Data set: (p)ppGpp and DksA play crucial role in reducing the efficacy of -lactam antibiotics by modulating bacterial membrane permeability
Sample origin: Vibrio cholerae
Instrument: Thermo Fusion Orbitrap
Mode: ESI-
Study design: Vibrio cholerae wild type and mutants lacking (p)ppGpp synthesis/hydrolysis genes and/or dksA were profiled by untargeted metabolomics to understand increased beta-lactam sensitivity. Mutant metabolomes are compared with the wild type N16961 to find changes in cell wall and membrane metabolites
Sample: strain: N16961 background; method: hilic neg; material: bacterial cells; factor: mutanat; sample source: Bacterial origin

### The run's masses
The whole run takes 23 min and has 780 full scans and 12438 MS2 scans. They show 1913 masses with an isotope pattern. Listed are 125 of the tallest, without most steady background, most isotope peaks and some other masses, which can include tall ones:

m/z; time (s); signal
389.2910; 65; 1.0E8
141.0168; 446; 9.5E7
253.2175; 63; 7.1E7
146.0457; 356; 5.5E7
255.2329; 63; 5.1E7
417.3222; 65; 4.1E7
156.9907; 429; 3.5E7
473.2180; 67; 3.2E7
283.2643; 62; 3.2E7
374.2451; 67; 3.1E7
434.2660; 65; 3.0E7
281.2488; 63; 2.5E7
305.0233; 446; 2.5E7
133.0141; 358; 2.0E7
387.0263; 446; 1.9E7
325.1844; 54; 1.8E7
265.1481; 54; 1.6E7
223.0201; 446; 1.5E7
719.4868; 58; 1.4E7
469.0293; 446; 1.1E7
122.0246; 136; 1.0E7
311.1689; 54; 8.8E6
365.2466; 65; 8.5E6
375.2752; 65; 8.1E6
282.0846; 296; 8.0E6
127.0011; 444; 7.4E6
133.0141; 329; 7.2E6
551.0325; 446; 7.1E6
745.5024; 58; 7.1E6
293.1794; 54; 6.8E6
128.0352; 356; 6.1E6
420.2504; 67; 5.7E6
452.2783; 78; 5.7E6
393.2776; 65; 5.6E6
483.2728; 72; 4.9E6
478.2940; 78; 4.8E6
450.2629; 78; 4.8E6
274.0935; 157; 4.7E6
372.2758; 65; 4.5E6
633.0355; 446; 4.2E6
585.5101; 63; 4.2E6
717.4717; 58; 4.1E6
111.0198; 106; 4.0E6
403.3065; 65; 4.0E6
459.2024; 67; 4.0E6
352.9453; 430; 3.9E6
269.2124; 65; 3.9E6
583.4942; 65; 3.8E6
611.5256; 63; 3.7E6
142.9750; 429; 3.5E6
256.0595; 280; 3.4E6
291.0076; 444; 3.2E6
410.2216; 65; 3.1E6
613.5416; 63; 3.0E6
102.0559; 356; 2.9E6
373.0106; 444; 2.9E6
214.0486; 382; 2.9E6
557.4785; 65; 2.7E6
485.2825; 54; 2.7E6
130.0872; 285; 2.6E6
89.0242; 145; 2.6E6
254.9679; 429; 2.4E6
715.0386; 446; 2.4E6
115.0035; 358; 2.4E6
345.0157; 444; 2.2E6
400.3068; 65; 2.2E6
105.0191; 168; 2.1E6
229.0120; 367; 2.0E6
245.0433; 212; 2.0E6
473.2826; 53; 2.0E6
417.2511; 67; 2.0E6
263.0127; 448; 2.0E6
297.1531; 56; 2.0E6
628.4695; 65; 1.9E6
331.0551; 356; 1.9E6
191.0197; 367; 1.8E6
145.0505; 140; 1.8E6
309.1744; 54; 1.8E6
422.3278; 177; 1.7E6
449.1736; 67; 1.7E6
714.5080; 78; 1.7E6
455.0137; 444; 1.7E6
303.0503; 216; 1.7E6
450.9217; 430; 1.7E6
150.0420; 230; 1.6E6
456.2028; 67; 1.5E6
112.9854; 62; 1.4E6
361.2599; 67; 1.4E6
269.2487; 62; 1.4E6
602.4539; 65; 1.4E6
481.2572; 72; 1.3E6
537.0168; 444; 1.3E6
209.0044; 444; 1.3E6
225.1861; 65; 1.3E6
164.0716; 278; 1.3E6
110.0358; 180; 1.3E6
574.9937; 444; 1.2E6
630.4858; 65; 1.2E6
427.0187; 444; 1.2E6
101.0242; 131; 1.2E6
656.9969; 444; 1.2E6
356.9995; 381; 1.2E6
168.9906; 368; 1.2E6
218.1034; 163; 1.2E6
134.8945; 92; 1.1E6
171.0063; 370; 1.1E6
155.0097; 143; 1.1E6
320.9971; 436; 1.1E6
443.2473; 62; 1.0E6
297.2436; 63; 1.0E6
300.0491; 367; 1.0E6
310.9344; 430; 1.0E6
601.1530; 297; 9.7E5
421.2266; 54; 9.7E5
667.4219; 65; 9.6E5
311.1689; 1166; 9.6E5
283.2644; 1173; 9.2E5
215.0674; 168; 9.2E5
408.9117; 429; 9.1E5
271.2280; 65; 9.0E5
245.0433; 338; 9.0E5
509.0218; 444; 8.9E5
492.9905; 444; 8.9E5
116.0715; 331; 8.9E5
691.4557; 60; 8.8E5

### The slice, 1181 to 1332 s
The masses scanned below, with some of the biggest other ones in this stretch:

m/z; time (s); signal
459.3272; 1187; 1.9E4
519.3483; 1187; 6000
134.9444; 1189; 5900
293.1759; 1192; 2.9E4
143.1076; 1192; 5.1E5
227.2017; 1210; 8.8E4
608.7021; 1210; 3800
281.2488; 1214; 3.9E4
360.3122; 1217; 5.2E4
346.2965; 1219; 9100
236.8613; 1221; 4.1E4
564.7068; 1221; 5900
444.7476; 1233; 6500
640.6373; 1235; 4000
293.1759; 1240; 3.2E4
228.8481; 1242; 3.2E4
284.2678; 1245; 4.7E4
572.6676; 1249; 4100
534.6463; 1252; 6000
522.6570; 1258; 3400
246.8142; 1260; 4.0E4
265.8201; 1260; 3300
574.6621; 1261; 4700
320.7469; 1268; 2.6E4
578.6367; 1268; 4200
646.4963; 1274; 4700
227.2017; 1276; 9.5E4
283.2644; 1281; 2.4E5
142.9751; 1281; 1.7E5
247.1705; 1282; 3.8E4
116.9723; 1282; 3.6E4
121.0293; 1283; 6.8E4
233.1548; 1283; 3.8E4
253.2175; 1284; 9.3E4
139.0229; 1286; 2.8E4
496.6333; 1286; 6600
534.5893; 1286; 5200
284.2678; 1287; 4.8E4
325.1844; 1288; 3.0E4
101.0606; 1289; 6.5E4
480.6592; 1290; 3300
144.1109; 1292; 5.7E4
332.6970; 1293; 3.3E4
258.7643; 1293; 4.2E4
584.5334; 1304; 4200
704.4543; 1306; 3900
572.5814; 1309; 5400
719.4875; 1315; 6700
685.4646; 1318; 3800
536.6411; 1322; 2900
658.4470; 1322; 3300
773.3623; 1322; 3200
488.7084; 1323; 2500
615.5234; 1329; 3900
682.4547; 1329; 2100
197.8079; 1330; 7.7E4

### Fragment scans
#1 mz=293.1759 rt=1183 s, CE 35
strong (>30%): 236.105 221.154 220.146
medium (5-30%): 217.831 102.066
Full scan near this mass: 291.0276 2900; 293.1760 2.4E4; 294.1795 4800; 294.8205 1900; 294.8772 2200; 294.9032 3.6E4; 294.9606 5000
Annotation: Composition C17H25O4-; not identified further. Likely class: Prenol lipids.
Peak assignments:
m/z 220.146 C14H20O2-•
m/z 221.154 C14H21O2- loss of C3H4O2
m/z 236.105 C13H16O4-•

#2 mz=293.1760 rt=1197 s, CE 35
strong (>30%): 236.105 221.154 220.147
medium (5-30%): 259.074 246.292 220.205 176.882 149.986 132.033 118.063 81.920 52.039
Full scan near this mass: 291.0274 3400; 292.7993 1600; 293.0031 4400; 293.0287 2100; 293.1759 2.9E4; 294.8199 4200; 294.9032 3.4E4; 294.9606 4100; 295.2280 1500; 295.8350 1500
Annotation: Composition C17H25O4-; not identified further.
Peak assignments:
m/z 220.147 C14H20O2-•
m/z 221.154 C14H21O2- loss of C3H4O2
m/z 236.105 C13H16O4-•

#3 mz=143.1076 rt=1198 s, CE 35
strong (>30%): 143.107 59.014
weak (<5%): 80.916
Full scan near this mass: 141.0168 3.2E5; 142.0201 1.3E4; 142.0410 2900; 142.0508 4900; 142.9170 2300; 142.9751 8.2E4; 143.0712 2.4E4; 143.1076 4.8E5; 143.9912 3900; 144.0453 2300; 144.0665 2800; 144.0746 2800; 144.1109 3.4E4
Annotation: Composition C8H15O2-; not identified further.
Peak assignments:
m/z 59.014 C2H3O2- loss of C6H12
m/z 143.107 precursor

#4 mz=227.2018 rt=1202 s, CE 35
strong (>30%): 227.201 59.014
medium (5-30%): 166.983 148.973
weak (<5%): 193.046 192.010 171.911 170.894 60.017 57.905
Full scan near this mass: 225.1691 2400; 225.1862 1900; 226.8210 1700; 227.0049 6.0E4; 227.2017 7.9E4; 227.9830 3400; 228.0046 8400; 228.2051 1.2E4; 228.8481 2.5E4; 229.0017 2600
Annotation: C14H27O2-; most likely C14H28O2 as [M-H]-. No structure assigned. Likely class: Fatty Acyls.
Possible structures for C14H28O2 [M-H]- (probability):
Dodecyl acetate, CCCCCCCCCCCCOC(C)=O 0.11
Myristic acid, CCCCCCCCCCCCCC(=O)O 0.10
something else 0.79
Peak assignments:
m/z 59.014 C2H3O2- loss of C12H24
m/z 227.201 precursor

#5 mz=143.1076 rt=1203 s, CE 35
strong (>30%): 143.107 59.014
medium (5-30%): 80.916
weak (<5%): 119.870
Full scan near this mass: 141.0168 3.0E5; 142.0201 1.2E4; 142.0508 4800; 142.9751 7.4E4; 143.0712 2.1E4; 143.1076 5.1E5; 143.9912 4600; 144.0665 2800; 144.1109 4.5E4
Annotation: C8H15O2-; most likely C8H16O2 as [M-H]-. No structure assigned.
Possible structures for C8H16O2 [M-H]- (probability):
Hexyl acetate, CCCCCCOC(C)=O 0.25
something else 0.75
Peak assignments:
m/z 59.014 C2H3O2- loss of C6H12
m/z 143.107 precursor

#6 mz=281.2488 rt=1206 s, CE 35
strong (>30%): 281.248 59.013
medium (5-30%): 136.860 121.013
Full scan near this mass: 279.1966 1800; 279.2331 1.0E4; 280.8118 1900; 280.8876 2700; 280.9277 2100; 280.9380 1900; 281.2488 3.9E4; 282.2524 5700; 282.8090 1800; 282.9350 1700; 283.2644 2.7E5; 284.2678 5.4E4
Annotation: Composition C18H33O2-; not identified further.
Peak assignments:
m/z 59.013 C2H3O2-
m/z 281.248 precursor

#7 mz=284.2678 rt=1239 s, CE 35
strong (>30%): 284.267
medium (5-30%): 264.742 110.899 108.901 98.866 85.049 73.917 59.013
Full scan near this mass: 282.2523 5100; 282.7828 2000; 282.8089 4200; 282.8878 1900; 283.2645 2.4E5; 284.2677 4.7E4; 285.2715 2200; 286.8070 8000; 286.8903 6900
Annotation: Best ion formula, uncertain: C18H35O2-. What was isolated is the M+1 isotope of that ion.

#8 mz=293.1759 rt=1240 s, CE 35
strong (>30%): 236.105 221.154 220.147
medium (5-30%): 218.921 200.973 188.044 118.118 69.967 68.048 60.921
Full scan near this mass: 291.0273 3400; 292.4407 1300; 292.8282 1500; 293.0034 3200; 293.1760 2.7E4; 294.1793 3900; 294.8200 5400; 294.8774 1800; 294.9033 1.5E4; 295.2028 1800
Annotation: Composition C17H25O4-; not identified further. A better scan would help confirm this.
Peak assignments:
m/z 220.147 C14H20O2-•
m/z 221.154 C14H21O2- loss of C3H4O2
m/z 236.105 C13H16O4-•

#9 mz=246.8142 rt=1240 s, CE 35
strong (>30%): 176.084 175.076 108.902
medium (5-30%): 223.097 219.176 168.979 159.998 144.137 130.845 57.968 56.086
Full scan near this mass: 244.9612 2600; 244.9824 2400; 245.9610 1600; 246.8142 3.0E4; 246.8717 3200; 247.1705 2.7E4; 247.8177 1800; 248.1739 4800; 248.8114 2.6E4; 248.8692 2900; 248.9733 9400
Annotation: Likely inorganic or metal-containing ion. A better scan would help confirm this. The spectrum may be mixed.

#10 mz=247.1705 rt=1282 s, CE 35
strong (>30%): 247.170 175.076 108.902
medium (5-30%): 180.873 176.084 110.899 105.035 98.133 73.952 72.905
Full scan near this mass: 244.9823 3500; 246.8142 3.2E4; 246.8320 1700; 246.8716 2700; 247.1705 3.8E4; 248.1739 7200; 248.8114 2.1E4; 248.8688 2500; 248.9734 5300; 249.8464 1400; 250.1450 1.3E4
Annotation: Best ion formula, uncertain: C16H23O2-.

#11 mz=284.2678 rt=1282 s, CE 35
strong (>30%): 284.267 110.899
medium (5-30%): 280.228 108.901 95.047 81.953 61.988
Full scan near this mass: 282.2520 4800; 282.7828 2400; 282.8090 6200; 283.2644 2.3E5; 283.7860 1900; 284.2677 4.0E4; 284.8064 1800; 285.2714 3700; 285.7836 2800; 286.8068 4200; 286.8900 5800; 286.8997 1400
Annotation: Composition C18H35O2-; not identified further. What was isolated is the M+1 isotope of that ion.

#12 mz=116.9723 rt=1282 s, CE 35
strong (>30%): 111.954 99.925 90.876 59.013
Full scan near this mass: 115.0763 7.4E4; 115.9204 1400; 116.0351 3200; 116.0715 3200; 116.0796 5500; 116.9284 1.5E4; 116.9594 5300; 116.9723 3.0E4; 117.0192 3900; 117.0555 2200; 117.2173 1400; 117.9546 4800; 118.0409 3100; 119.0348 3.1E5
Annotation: Likely inorganic or metal-containing ion.

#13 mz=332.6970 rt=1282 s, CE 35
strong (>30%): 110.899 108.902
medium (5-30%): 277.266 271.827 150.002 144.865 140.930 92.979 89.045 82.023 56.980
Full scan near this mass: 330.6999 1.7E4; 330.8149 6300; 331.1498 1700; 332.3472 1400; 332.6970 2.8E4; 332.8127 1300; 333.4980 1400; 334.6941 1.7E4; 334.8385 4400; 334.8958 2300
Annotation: Likely inorganic or metal-containing ion.

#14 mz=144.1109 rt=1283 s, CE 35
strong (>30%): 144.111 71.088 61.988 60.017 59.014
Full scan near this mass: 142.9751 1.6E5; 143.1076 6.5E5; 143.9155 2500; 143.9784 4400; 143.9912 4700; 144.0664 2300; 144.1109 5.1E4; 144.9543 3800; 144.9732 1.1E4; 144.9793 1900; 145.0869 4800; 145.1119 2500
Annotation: Composition C8H15O2-; not identified further. What was isolated is the M+1 isotope of that ion.

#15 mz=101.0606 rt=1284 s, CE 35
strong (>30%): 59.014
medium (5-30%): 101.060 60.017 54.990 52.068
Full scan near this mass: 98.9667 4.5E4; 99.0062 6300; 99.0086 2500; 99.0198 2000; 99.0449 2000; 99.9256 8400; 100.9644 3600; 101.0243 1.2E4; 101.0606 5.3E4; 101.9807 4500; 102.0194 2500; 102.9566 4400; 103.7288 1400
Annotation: C5H9O2-; most likely C5H10O2 as [M-H]-. No structure assigned. A better scan would help confirm this.
Peak assignments:
m/z 59.014 C2H3O2- loss of C3H6
m/z 101.060 precursor

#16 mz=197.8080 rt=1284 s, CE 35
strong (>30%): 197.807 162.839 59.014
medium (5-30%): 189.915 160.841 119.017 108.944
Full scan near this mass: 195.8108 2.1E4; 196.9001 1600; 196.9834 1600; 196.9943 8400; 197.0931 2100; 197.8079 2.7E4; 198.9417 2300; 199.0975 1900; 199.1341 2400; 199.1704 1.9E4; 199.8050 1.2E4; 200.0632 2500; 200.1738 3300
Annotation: Likely inorganic or metal-containing ion. A better scan would help confirm this.

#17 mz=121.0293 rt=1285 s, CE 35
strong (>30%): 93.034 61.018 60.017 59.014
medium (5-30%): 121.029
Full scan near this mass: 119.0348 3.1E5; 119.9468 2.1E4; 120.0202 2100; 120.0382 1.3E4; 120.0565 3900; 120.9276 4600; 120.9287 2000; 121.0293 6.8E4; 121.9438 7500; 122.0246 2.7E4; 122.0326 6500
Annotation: C7H5O2-; most likely C7H6O2 as [M-H]-. No structure assigned.

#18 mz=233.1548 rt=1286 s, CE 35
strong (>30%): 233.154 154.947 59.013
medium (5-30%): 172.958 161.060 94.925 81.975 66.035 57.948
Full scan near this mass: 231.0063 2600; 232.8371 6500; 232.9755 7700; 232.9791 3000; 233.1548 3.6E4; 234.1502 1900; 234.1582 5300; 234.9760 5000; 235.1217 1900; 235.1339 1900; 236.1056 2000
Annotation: Composition C15H21O2-; not identified further. A better scan would help confirm this.

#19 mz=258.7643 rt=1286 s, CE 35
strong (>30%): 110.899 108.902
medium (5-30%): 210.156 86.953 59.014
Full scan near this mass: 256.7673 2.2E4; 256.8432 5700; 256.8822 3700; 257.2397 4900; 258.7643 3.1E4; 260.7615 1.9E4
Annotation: Likely inorganic or metal-containing ion.

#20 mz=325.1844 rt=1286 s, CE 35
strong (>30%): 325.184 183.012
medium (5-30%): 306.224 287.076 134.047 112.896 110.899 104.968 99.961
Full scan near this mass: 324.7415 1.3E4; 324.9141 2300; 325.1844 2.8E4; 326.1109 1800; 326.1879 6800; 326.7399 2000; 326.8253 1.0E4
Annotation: Best ion formula, uncertain: C18H29O3S-. A better scan would help confirm this.

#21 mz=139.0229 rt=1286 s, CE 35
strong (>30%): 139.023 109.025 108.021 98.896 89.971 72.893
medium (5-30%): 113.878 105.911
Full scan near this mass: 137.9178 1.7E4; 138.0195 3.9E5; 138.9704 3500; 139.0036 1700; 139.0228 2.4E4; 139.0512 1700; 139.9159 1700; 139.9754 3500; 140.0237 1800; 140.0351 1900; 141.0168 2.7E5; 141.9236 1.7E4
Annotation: Composition C6H4NO3-; not identified further. What was isolated is the M+1 isotope of that ion.

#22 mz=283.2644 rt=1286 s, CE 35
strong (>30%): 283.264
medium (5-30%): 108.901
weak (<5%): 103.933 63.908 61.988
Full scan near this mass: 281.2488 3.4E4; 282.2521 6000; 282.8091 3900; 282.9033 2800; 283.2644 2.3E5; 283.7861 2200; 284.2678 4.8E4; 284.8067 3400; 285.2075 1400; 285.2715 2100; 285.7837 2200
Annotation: Best ion formula, uncertain: C18H35O2-.

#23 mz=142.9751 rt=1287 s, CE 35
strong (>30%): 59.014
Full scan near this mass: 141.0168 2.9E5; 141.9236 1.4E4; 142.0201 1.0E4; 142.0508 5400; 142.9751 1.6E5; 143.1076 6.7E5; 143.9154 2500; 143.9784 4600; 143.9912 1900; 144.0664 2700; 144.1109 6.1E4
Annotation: Best ion formula, uncertain: C2H4ClO5-. Another ion of the same compound would help confirm this. The spectrum may be mixed.

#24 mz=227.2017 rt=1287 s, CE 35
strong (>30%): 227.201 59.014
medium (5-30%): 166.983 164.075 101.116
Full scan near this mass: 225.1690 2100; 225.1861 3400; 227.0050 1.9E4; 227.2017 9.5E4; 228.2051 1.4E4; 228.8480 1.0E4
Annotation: C14H27O2-; most likely C14H28O2 as [M-H]-. No structure assigned.
Possible structures for C14H28O2 [M-H]- (probability):
Dodecyl acetate, CCCCCCCCCCCCOC(C)=O 0.25
dodecan-6-yl acetate, CCCCCCC(CCCCC)OC(C)=O 0.04
10-methylundecyl acetate, CC(=O)OCCCCCCCCCC(C)C 0.03
something else 0.68
Peak assignments:
m/z 59.014 C2H3O2- loss of C12H24
m/z 227.201 precursor

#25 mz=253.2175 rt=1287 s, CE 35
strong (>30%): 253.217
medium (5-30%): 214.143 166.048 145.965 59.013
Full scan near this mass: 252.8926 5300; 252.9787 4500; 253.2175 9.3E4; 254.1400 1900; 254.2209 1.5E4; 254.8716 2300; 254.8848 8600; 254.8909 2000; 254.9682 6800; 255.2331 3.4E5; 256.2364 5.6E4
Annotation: Best ion formula, uncertain: C16H29O2-.

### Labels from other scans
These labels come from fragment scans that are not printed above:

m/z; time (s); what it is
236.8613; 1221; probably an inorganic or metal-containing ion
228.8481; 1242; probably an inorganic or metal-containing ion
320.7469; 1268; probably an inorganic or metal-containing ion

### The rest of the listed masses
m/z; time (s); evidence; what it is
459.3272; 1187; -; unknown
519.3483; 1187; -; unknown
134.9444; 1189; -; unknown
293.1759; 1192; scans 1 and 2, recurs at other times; C17H25O4- (perhaps background, or a peak's tail)
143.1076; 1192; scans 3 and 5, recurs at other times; probably C8H16O2 [M-H]- (perhaps background, or a peak's tail)
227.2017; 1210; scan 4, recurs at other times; probably C14H28O2 [M-H]- (perhaps background, or a peak's tail)
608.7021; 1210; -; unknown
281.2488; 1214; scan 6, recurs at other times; C18H33O2- (perhaps background, or a peak's tail)
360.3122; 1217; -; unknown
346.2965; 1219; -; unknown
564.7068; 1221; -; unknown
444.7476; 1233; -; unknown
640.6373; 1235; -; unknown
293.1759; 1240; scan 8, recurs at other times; probably C17H25O4- (perhaps background, or a peak's tail)
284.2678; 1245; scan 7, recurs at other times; perhaps an isotope peak of C18H35O2- (perhaps background, or a peak's tail)
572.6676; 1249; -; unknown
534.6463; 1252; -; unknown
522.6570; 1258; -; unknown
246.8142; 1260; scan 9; probably an inorganic or metal-containing ion
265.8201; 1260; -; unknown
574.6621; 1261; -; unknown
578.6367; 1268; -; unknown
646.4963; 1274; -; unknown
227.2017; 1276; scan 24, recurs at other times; probably C14H28O2 [M-H]- (perhaps background, or a peak's tail)
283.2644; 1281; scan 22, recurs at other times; tentatively C18H35O2- (perhaps background, or a peak's tail)
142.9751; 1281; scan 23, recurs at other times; tentatively C2H4ClO5- (the spectrum may be mixed) (perhaps background, or a peak's tail)
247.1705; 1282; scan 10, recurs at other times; tentatively C16H23O2- (perhaps background, or a peak's tail)
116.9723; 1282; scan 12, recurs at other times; probably an inorganic or metal-containing ion (perhaps background, or a peak's tail)
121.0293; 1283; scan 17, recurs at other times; probably C7H6O2 [M-H]- (perhaps background, or a peak's tail)
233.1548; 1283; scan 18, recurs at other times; probably C15H21O2- (perhaps background, or a peak's tail)
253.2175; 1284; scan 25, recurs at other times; tentatively C16H29O2- (perhaps background, or a peak's tail)
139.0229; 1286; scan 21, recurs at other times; perhaps an isotope peak of C6H4NO3- (perhaps background, or a peak's tail)
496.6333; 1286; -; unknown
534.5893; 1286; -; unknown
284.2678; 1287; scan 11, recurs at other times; perhaps an isotope peak of C18H35O2- (perhaps background, or a peak's tail)
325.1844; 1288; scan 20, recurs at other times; tentatively C18H29O3S- (perhaps background, or a peak's tail)
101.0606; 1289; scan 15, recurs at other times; probably C5H10O2 [M-H]- (perhaps background, or a peak's tail)
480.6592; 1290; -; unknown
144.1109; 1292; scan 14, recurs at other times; perhaps an isotope peak of C8H15O2- (perhaps background, or a peak's tail)
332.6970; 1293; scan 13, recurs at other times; probably an inorganic or metal-containing ion (perhaps background, or a peak's tail)
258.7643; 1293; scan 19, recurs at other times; probably an inorganic or metal-containing ion (perhaps background, or a peak's tail)
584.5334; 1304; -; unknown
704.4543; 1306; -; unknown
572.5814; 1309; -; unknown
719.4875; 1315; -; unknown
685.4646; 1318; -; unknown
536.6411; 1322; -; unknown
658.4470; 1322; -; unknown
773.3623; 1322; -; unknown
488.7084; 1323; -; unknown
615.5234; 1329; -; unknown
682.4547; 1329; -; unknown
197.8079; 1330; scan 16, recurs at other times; probably an inorganic or metal-containing ion (perhaps background, or a peak's tail)